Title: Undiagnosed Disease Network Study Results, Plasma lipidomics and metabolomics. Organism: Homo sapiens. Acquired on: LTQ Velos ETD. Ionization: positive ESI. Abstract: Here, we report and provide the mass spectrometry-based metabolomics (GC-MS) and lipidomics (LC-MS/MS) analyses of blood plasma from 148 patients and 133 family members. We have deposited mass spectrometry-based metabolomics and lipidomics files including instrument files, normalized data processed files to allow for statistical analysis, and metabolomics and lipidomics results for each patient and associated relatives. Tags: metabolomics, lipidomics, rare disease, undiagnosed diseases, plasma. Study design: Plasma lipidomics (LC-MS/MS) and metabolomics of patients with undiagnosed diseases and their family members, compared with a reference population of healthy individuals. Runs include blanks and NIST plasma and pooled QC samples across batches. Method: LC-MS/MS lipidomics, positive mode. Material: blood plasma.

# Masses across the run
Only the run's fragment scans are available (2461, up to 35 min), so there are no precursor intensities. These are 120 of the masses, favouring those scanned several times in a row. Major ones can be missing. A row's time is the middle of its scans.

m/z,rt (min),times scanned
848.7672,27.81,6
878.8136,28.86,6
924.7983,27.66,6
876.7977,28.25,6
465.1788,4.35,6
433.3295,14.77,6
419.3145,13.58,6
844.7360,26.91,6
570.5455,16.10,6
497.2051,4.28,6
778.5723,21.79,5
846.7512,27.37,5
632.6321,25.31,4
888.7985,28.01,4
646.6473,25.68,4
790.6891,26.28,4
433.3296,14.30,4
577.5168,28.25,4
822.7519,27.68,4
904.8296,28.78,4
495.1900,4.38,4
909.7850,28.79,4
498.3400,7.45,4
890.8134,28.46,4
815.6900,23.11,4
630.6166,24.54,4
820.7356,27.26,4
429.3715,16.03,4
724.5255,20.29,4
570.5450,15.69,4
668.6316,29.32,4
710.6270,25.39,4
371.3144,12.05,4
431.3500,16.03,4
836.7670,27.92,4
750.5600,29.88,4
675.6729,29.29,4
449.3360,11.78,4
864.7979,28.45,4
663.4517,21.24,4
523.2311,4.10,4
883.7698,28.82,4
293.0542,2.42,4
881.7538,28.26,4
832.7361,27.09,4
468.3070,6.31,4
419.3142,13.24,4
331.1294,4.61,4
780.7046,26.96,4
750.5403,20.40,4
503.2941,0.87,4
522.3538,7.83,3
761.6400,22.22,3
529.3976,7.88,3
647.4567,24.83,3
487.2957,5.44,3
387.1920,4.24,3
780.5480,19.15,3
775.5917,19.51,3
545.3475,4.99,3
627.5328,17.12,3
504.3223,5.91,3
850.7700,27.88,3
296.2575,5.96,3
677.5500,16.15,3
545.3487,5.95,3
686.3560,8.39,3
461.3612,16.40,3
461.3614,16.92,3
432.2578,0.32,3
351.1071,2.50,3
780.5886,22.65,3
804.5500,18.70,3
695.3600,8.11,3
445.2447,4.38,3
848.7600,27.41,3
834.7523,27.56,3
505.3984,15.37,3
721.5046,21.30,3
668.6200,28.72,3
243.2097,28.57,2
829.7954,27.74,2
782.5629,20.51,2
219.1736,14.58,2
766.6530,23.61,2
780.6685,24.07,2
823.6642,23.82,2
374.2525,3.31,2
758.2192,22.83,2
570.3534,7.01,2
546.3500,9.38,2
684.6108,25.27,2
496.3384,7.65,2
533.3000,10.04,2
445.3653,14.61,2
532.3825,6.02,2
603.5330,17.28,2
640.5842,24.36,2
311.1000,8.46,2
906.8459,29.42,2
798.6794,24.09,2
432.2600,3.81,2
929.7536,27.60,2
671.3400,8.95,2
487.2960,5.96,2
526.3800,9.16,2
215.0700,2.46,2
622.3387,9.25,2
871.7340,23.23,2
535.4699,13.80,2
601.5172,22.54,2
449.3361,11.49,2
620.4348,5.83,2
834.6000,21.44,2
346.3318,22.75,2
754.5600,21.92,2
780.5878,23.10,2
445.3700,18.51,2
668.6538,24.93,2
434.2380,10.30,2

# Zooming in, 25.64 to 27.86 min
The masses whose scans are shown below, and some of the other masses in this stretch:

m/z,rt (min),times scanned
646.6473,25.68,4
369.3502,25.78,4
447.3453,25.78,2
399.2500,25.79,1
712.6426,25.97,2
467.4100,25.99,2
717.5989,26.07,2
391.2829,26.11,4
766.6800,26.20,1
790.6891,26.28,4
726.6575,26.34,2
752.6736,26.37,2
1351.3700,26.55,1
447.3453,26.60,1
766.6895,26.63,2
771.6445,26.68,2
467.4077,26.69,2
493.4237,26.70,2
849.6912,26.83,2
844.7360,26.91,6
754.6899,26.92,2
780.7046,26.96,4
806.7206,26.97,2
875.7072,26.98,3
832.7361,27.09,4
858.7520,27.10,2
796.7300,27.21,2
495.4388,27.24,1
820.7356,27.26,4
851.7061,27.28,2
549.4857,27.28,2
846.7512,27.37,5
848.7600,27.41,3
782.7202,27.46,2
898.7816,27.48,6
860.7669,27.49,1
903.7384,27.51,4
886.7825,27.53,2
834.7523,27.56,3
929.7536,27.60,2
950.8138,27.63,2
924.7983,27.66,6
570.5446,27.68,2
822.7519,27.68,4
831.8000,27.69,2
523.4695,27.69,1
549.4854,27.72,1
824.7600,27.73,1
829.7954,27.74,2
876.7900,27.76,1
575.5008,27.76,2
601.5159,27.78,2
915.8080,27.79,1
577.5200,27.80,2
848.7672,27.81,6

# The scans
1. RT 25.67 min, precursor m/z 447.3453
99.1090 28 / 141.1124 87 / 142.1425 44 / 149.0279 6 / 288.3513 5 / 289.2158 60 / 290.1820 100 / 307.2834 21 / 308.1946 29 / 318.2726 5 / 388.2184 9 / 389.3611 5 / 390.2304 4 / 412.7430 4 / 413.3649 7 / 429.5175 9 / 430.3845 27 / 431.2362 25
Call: Best ion formula, uncertain: C28H47O4+. Some main peaks are unassigned, so the spectrum may be mixed.

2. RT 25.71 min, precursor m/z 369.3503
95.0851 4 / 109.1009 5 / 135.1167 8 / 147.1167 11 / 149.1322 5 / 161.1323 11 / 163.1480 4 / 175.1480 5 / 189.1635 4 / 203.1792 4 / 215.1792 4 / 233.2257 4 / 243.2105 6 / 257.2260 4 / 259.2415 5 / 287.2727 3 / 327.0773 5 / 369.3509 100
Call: The ion is C27H45+. Class: Steroids and steroid derivatives.
Assigned peaks:
  369.3509 = C27H45+ precursor
  287.2727 = C21H35+ (loss of C6H10)
  259.2415 = C19H31+
  257.2260 = C19H29+
  243.2105 = C18H27+
  233.2257 = C17H29+
  215.1792 = C16H23+
  203.1792 = C15H23+
  189.1635 = C14H21+
  175.1480 = C13H19+
  163.1480 = C12H19+
  161.1323 = C12H17+
  149.1322 = C11H17+
  147.1167 = C11H15+
  135.1167 = C10H15+
  109.1009 = C8H13+
  95.0851 = C7H11+

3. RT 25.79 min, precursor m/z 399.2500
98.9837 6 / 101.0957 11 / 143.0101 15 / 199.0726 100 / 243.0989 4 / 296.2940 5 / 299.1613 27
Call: C18H39O7P, [M+H]+: Tri(butoxyethyl)phosphate or an isomer (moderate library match). CCCCOCCOP(=O)(OCCOCCCC)OCCOCCCC.
Assigned peaks:
  299.1613 = C12H28O6P+
  243.0989 = C8H20O6P+
  199.0726 = C6H16O5P+
  143.0101 = C2H8O5P+
  101.0957 = C6H13O+
  98.9837 = H4O4P+

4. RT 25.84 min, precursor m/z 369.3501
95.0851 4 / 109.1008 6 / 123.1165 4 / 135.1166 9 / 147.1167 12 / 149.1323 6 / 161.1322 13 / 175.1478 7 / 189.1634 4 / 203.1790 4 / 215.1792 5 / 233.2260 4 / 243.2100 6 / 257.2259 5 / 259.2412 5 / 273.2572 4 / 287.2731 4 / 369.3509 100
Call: The ion is C27H45+. Class: Steroids and steroid derivatives.
Assigned peaks:
  369.3509 = C27H45+ precursor
  287.2731 = C21H35+ (loss of C6H10)
  273.2572 = C20H33+ (loss of C7H12)
  259.2412 = C19H31+
  257.2259 = C19H29+
  243.2100 = C18H27+
  233.2260 = C17H29+
  215.1792 = C16H23+
  203.1790 = C15H23+
  189.1634 = C14H21+
  175.1478 = C13H19+
  161.1322 = C12H17+
  149.1323 = C11H17+
  147.1167 = C11H15+
  135.1166 = C10H15+
  123.1165 = C9H15+
  109.1008 = C8H13+
  95.0851 = C7H11+

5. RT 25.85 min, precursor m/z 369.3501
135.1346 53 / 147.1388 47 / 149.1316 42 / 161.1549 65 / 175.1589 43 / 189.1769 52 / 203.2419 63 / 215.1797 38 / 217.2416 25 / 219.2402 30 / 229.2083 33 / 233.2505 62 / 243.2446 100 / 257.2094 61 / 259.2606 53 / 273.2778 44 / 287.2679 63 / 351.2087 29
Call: Best ion formula, uncertain: C27H45+. A better scan would help confirm this. Some main peaks are unassigned, so the spectrum may be mixed.

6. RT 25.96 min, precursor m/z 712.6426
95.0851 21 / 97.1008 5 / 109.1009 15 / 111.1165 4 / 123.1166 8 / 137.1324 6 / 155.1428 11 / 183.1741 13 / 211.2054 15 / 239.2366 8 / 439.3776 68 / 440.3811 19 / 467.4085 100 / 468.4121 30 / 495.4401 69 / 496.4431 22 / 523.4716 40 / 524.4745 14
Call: Level 3: TG 40:0 | C43H82O6 | [M+NH4]+.
Assigned peaks:
  523.4716 = C33H63O4+
  495.4401 = C31H59O4+
  467.4085 = C29H55O4+
  439.3776 = C27H51O4+
  239.2366 = C16H31O+
  211.2054 = C14H27O+
  183.1741 = C12H23O+
  155.1428 = C10H19O+
  137.1324 = C10H17+
  123.1166 = C9H15+
  111.1165 = C8H15+
  109.1009 = C8H13+
  97.1008 = C7H13+
  95.0851 = C7H11+

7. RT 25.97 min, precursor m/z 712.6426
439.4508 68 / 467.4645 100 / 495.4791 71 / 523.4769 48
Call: Best ion formula, uncertain: C43H86NO6+.

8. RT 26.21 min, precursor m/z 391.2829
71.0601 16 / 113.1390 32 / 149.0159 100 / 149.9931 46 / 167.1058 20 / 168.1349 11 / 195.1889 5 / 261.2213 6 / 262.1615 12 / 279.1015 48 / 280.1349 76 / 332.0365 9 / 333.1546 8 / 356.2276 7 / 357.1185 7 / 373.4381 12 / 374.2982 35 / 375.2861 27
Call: Best ion formula, uncertain: C24H39O4+. Some main peaks are unassigned, so the spectrum may be mixed.

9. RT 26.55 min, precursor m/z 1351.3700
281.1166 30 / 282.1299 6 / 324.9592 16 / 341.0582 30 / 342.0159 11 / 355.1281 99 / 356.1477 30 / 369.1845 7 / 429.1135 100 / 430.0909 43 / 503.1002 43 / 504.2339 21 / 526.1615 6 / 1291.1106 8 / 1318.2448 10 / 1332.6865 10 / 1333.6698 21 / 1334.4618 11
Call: Likely siloxane background ion. A better scan would help confirm this.

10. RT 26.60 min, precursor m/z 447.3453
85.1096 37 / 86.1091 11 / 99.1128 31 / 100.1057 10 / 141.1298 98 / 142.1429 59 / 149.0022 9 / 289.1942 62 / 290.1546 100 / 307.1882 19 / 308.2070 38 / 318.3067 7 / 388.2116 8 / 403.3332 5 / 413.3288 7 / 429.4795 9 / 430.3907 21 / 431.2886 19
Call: Best ion formula, uncertain: C28H47O4+. Some main peaks are unassigned, so the spectrum may be mixed.

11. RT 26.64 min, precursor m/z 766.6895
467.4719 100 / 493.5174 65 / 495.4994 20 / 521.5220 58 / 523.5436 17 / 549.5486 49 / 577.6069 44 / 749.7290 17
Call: Best ion formula, uncertain: C47H92NO6+. A better scan would help confirm this.

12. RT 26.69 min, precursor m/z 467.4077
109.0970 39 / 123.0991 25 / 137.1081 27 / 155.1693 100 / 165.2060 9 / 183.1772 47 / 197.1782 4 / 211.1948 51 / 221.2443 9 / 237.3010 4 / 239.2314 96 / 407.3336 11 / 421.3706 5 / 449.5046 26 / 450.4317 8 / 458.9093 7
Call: Best ion formula, uncertain: C29H55O4+. A better scan would help confirm this.

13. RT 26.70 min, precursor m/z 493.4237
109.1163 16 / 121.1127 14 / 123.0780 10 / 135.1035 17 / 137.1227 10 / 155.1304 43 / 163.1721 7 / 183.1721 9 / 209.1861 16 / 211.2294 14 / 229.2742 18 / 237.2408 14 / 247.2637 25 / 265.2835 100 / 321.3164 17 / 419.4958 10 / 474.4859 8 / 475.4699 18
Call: The ion is C31H57O4+. A better scan would help confirm this.

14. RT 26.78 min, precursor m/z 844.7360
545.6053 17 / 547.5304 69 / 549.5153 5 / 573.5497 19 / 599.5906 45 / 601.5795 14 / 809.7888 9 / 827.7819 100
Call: The ion is C53H98NO6+. A better scan would help confirm this.

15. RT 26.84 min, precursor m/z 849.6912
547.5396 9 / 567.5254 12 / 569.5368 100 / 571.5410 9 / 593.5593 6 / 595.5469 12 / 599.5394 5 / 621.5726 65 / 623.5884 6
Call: The ion is C53H94NaO6+. A better scan would help confirm this.

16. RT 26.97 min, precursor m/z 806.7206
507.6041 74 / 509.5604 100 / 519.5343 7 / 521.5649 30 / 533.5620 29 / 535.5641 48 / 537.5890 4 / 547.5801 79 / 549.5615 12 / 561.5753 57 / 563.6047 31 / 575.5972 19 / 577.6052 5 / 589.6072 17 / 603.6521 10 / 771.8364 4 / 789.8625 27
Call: Best ion formula, uncertain: C50H96NO6+.

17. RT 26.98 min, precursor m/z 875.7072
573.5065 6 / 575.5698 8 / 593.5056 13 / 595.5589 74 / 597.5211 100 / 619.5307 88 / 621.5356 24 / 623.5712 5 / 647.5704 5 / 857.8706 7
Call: The ion is C55H96NaO6+. A better scan would help confirm this.

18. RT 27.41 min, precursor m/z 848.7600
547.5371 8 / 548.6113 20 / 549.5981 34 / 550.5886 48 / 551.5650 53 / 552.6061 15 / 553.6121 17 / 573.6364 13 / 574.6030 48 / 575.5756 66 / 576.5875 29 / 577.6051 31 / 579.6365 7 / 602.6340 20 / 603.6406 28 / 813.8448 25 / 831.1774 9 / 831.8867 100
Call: Best ion formula, uncertain: C53H100NO6+. The selected precursor is its M+2 isotope peak.

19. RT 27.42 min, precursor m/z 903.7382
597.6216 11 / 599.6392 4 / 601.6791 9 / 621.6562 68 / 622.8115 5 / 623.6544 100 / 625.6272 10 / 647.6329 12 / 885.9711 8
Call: The ion is C57H100NaO6+. A better scan would help confirm this.

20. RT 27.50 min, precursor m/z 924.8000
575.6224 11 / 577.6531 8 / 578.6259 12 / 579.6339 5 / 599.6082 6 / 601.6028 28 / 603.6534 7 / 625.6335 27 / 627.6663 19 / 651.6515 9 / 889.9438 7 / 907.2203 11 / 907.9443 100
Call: Best ion formula, uncertain: C59H106NO6+. A better scan would help confirm this. Some main peaks are unassigned, so the spectrum may be mixed.

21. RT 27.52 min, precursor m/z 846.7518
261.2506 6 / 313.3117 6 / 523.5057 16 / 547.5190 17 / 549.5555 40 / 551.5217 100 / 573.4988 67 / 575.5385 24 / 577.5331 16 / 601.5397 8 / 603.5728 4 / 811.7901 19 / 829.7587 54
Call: The ion is C53H100NO6+. A better scan would help confirm this.

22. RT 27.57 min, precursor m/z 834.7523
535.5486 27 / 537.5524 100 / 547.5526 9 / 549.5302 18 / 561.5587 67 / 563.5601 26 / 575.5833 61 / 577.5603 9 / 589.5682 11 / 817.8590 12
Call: The ion is C52H100NO6+. A better scan would help confirm this.

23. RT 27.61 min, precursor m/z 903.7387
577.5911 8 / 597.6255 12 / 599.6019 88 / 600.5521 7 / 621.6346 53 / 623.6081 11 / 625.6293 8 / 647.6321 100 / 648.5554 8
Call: The ion is C57H100NaO6+. A better scan would help confirm this.

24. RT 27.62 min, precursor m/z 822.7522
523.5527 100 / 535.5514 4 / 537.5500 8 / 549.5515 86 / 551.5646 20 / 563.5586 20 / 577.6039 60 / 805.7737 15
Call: The ion is C51H100NO6+. A better scan would help confirm this.

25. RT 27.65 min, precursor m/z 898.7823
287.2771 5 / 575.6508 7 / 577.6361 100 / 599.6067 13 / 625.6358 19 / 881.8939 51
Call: Best ion formula, uncertain: C57H104NO6+. A better scan would help confirm this.

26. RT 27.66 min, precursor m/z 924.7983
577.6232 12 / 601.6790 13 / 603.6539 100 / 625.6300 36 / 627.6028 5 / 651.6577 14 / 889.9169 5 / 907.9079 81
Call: Best ion formula, uncertain: C59H106NO6+. A better scan would help confirm this.

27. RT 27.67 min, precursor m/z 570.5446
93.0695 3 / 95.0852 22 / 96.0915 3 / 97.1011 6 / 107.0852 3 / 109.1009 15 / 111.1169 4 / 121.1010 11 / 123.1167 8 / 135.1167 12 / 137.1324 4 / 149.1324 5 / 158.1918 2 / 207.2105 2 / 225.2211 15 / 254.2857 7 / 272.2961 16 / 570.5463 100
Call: Best ion formula, uncertain: C35H72NO4+. A better scan would help confirm this.
Assigned peaks:
  570.5463 = C35H72NO4+ precursor
  225.2211 = C15H29O+
  207.2105 = C15H27+
  149.1324 = C11H17+
  137.1324 = C10H17+
  135.1167 = C10H15+
  123.1167 = C9H15+
  121.1010 = C9H13+
  111.1169 = C8H15+
  109.1009 = C8H13+
  107.0852 = C8H11+
  97.1011 = C7H13+
  95.0852 = C7H11+
  93.0695 = C7H9+

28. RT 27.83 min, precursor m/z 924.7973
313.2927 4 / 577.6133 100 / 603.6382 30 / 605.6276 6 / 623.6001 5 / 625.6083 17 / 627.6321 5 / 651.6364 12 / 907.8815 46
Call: Best ion formula, uncertain: C59H106NO6+. A better scan would help confirm this.

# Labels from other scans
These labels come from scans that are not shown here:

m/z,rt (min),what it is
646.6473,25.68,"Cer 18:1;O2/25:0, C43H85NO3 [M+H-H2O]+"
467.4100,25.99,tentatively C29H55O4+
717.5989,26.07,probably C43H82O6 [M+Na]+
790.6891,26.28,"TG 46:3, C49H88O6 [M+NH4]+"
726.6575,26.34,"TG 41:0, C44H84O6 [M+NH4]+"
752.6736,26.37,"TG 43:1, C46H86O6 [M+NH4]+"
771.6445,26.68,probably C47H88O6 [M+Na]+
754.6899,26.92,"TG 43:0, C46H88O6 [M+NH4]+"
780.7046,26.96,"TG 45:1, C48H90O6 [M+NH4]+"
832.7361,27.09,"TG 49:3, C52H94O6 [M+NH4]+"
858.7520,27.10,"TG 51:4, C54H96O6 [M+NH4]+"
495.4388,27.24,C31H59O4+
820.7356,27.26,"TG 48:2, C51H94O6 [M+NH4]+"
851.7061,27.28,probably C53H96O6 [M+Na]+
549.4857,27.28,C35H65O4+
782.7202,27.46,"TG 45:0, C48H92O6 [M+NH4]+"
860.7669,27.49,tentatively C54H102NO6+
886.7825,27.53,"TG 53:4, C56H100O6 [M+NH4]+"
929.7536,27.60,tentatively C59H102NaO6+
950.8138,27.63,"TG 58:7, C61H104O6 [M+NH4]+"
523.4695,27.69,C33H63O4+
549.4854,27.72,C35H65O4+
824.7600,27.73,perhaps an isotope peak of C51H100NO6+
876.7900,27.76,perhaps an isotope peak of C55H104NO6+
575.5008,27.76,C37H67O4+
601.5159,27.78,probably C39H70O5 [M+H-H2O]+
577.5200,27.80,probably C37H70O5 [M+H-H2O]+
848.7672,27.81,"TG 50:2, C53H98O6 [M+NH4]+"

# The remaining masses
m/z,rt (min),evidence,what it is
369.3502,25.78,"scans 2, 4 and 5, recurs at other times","C27H45+ (perhaps background, or a peak's tail)"
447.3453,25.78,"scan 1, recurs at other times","tentatively C28H47O4+ (the spectrum may be mixed) (perhaps background, or a peak's tail)"
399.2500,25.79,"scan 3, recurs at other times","tentatively Tri(butoxyethyl)phosphate or an isomer, C18H39O7P [M+H]+, usually a lab contaminant (perhaps background, or a peak's tail)"
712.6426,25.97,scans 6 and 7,"TG 40:0, C43H82O6 [M+NH4]+"
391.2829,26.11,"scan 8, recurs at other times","tentatively C24H39O4+ (the spectrum may be mixed) (perhaps background, or a peak's tail)"
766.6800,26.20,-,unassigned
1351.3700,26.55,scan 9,probably a siloxane background ion
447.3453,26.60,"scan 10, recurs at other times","tentatively C28H47O4+ (the spectrum may be mixed) (perhaps background, or a peak's tail)"
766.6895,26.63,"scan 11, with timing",probably [M+NH4]+ of the molecule that gives 771.6445 (C47H88O6)
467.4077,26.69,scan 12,tentatively C29H55O4+
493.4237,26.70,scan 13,probably C31H57O4+
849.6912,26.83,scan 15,probably C53H94NaO6+
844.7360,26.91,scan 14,probably C53H98NO6+
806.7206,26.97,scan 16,tentatively C50H96NO6+
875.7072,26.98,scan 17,probably C55H96NaO6+
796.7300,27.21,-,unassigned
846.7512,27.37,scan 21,probably C53H100NO6+
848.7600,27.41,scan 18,perhaps an isotope peak of C53H100NO6+
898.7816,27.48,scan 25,tentatively C57H104NO6+
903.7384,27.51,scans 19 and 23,probably C57H100NaO6+
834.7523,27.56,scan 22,probably C52H100NO6+
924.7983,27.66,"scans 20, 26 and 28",tentatively C59H106NO6+ (the spectrum may be mixed)
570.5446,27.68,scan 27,tentatively C35H72NO4+
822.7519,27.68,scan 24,probably C51H100NO6+
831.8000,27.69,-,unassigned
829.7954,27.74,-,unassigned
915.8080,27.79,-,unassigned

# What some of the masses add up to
- At 26.68 min, 2 masses probably come from one molecule, C47H88O6: 771.6445 [M+Na]+ and 766.6895 [M+NH4]+.